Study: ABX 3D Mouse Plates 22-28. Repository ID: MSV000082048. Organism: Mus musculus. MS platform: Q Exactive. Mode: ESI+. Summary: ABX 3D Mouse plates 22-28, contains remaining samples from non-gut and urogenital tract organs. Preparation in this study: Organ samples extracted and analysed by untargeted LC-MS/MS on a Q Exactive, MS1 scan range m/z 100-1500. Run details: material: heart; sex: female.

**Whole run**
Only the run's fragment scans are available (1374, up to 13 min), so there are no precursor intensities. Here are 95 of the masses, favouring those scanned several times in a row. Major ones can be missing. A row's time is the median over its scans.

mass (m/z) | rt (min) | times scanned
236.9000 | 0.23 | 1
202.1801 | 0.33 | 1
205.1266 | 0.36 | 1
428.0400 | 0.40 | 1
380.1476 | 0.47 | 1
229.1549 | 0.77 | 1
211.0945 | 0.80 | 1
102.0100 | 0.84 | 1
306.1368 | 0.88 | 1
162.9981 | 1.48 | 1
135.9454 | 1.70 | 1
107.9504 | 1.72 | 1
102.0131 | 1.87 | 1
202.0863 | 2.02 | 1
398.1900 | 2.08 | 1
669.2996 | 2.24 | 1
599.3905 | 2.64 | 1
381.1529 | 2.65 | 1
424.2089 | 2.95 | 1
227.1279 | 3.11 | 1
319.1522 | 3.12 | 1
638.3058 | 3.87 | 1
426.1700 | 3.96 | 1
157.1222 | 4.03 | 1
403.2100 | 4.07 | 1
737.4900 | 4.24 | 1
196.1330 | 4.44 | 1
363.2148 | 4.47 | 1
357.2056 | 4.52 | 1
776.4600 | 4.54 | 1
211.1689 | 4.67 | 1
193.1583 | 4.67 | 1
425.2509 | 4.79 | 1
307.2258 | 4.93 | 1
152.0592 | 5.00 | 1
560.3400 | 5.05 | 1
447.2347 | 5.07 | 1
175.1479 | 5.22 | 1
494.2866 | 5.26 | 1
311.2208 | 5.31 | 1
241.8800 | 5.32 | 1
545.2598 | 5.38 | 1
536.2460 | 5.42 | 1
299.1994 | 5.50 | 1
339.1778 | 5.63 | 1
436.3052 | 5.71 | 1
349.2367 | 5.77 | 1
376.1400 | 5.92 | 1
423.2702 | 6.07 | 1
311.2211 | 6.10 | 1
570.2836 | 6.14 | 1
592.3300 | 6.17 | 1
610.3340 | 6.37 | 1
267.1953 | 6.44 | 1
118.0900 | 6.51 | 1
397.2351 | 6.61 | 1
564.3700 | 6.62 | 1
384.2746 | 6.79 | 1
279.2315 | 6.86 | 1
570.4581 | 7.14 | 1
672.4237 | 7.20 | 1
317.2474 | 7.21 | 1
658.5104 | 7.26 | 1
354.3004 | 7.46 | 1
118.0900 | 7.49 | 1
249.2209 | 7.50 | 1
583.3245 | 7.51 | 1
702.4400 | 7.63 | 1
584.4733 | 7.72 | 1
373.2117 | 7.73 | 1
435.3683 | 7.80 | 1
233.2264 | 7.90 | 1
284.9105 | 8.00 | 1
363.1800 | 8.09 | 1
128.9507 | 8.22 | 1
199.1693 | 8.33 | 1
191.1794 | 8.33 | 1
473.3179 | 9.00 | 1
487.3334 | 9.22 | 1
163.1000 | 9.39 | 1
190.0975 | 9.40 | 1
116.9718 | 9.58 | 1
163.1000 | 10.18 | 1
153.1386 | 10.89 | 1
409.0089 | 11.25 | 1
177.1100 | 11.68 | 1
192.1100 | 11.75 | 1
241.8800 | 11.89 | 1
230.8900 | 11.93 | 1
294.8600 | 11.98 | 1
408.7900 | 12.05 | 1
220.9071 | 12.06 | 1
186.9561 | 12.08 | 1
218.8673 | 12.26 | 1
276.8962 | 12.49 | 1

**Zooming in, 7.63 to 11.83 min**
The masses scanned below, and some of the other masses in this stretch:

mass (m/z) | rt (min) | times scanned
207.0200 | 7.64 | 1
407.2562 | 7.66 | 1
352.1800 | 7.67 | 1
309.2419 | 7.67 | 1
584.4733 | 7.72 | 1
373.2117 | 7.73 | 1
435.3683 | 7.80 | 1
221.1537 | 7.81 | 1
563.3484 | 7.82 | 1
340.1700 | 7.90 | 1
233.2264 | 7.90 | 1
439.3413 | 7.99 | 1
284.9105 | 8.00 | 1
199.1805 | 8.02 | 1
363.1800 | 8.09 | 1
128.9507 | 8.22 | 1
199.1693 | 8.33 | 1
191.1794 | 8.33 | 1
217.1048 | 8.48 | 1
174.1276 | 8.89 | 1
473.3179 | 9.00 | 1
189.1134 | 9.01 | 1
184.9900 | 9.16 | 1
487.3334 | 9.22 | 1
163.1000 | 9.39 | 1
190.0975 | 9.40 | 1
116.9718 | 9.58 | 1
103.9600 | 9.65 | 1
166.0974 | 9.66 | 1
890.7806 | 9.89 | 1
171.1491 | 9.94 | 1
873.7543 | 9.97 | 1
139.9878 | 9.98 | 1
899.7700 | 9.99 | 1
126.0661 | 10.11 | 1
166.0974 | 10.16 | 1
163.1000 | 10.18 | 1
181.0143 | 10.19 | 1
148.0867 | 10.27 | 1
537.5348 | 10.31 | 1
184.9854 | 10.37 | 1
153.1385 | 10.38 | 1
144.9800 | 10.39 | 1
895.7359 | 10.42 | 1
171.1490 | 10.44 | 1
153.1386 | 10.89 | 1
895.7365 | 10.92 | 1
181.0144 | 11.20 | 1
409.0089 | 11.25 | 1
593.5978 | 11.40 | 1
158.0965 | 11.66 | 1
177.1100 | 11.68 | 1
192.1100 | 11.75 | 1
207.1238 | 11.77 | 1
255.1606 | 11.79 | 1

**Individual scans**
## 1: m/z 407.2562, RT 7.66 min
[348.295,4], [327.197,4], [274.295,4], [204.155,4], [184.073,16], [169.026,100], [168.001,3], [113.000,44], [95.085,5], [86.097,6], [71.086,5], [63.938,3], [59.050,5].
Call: Ion C20H40O6P+, likely [M+H]+ of C20H39O6P; structure open. Confidence 0.78.
Possible structures (probability):
  CCCCCCCCCCCCCCCC(=O)OCC1COP(=O)(OC)O1 as [M+H]+ (in silico) (16%)
  CCCCCCCCCCCCCCCC(=O)OCC(O)COP(=O)(O)OC as [M+H-H2O]+ (9%)
  other (75%)

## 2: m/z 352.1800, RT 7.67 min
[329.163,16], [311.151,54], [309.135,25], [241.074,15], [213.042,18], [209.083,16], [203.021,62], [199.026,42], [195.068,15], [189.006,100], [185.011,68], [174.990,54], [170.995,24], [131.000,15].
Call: Likely metal adduct ion. Confidence 0.76.

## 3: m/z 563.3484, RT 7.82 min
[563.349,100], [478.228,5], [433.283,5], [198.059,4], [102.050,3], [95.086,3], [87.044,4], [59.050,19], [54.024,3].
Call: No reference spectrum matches. No confident formula. By mass alone: 95.086 C7H11+, 87.044 C4H7O2+, 59.050 C3H7O+.

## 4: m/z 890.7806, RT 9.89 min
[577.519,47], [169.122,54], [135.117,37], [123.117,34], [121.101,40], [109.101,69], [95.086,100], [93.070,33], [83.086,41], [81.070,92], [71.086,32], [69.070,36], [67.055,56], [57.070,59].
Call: Ion C55H104NO7+, likely [M+NH4]+ of C55H100O7; structure open. Confidence 0.93. Class: Glycerolipids.

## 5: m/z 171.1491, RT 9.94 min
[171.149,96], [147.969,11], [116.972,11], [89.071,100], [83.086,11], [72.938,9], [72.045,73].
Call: [M+H]+ of C9H18N2O; best candidate, uncertain: 3-Cyclohexyl-1,1-dimethylurea, CN(C)C(=O)NC1CCCCC1. Confidence 0.59.
Possible structures for C9H18N2O [M+H]+ (probability):
  3-Cyclohexyl-1,1-dimethylurea, CN(C)C(=O)NC1CCCCC1 (59%)
  other (41%)

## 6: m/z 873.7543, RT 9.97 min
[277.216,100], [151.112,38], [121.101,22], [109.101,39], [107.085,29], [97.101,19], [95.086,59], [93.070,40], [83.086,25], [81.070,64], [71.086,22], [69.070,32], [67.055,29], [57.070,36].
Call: Elutes with scan 4, and together they fit one molecule, C55H100O7, as [M+NH4]+ there and [M+H]+ here. That would make the ion C55H101O7+.

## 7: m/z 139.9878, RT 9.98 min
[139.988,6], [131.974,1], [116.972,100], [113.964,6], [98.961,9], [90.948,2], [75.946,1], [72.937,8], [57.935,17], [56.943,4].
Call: Likely inorganic or metal-containing ion. Confidence 0.80.

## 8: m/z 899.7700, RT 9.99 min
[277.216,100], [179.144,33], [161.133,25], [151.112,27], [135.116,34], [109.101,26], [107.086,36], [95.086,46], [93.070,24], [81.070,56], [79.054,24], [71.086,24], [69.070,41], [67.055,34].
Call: Ion formula probably C57H103O7+. Another ion of the same compound would help confirm this. Confidence 0.61.

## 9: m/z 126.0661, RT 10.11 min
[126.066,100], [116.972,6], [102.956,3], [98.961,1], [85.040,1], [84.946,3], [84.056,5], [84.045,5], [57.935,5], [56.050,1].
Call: Ion formula probably C5H8N3O+.

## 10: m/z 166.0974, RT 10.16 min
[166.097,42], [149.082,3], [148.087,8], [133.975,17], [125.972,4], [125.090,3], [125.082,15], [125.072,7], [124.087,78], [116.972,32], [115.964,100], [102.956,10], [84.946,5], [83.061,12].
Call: The ion is C8H12N3O+. A better scan would help confirm this.

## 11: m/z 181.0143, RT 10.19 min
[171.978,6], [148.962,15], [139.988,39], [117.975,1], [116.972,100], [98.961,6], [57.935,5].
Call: Likely inorganic or metal-containing ion. Confidence 0.80.

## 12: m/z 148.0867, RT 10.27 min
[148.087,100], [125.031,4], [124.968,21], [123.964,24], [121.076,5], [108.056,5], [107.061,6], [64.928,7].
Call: Ion formula probably C8H10N3+.

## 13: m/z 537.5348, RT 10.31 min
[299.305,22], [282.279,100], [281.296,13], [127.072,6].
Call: [M+H]+ of C34H68N2O2; probably N-[2-(hexadecanoylamino)ethyl]hexadecanamide, CCCCCCCCCCCCCCCC(=O)NCCNC(=O)CCCCCCCCCCCCCCC or a near isomer. Confidence 0.73. Class: Fatty Acyls.

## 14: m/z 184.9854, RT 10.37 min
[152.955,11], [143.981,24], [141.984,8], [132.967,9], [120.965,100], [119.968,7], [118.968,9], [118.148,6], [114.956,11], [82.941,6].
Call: Likely inorganic or metal-containing ion. Confidence 0.80.

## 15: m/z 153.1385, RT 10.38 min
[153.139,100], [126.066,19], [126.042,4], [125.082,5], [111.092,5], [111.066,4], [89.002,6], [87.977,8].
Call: Ion formula probably C9H17N2+. A better scan would help confirm this.

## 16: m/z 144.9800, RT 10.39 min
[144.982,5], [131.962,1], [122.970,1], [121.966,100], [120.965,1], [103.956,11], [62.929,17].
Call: Likely inorganic or metal-containing ion. A better scan would help confirm this. Confidence 0.78.

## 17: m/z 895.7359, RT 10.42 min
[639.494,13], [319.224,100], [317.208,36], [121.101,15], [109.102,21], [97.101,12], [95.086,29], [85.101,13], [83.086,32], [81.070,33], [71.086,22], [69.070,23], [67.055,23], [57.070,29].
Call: Ion formula probably C55H100NaO7+.

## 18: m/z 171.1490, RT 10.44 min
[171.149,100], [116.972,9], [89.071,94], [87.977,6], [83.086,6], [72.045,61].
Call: [M+H]+ of C9H18N2O; best candidate, uncertain: 3-Cyclohexyl-1,1-dimethylurea, CN(C)C(=O)NC1CCCCC1. Confidence 0.66.
Possible structures for C9H18N2O [M+H]+ (probability):
  3-Cyclohexyl-1,1-dimethylurea, CN(C)C(=O)NC1CCCCC1 (66%)
  other (34%)

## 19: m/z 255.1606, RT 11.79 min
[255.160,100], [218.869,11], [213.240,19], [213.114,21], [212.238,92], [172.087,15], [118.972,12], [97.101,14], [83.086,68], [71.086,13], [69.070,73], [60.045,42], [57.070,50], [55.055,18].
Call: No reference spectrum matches. No confident formula. Precursor loses C3H6 to 213.114. By mass alone: 83.086 C6H11+, 69.070 C5H9+, 60.045 C2H6NO+, 57.070 C4H9+, 55.055 C4H7+.

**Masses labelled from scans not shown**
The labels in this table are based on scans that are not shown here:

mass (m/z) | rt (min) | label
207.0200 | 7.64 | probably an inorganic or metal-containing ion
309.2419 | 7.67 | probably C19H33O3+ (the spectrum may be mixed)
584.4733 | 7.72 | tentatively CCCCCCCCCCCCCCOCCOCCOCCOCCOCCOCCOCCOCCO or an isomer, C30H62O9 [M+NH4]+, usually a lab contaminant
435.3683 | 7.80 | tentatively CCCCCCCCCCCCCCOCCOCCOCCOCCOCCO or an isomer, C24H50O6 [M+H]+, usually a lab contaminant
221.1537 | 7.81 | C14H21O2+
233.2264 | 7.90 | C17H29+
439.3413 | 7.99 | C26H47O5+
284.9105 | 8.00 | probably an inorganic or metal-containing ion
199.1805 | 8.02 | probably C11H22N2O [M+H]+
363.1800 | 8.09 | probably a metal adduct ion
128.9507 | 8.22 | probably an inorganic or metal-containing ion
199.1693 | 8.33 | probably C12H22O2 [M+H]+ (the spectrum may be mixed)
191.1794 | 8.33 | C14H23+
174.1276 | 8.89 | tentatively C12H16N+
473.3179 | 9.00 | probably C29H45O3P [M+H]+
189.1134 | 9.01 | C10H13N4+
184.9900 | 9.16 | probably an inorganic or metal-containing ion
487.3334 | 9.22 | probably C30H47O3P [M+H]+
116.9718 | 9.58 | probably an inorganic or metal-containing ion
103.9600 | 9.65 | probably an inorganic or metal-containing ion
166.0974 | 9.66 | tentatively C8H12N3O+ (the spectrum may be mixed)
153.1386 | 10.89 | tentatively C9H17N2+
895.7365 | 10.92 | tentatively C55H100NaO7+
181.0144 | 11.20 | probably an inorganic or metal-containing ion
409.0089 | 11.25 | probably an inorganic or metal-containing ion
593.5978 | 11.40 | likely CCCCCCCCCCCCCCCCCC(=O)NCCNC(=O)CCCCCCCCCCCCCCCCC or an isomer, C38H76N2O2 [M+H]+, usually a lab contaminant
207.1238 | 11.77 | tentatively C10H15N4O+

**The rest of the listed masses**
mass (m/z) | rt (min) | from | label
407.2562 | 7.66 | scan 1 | probably C20H39O6P [M+H]+
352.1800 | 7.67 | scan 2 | probably a metal adduct ion
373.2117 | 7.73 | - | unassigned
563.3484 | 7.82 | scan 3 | unassigned
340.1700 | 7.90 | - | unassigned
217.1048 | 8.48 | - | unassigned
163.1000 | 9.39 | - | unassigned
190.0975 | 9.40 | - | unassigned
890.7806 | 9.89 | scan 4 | probably C55H100O7 [M+NH4]+
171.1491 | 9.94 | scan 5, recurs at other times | tentatively 3-Cyclohexyl-1,1-dimethylurea, C9H18N2O [M+H]+ (perhaps background, or a peak's tail)
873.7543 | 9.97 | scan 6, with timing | probably [M+H]+ of the molecule that gives 890.7806 (C55H100O7)
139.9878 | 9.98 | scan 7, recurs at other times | probably an inorganic or metal-containing ion (perhaps background, or a peak's tail)
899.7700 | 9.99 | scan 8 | tentatively C57H103O7+
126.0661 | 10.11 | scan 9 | tentatively C5H8N3O+
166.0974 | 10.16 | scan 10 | probably C8H12N3O+
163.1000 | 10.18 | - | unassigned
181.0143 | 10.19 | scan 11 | probably an inorganic or metal-containing ion
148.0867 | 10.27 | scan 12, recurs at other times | tentatively C8H10N3+ (perhaps background, or a peak's tail)
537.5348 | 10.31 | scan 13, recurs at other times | likely N-[2-(hexadecanoylamino)ethyl]hexadecanamide or an isomer, C34H68N2O2 [M+H]+, usually a lab contaminant (perhaps background, or a peak's tail)
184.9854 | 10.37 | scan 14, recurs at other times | probably an inorganic or metal-containing ion (perhaps background, or a peak's tail)
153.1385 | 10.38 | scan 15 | tentatively C9H17N2+
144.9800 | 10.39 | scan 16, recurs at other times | probably an inorganic or metal-containing ion (perhaps background, or a peak's tail)
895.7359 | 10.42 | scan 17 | tentatively C55H100NaO7+
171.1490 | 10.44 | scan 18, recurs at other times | tentatively 3-Cyclohexyl-1,1-dimethylurea, C9H18N2O [M+H]+ (perhaps background, or a peak's tail)
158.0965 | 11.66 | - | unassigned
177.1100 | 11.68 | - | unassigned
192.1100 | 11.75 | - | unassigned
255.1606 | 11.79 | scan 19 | unassigned

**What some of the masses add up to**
- At 9.89 min, 2 masses probably come from one molecule, C55H100O7: 890.7806 [M+NH4]+ and 873.7543 [M+H]+.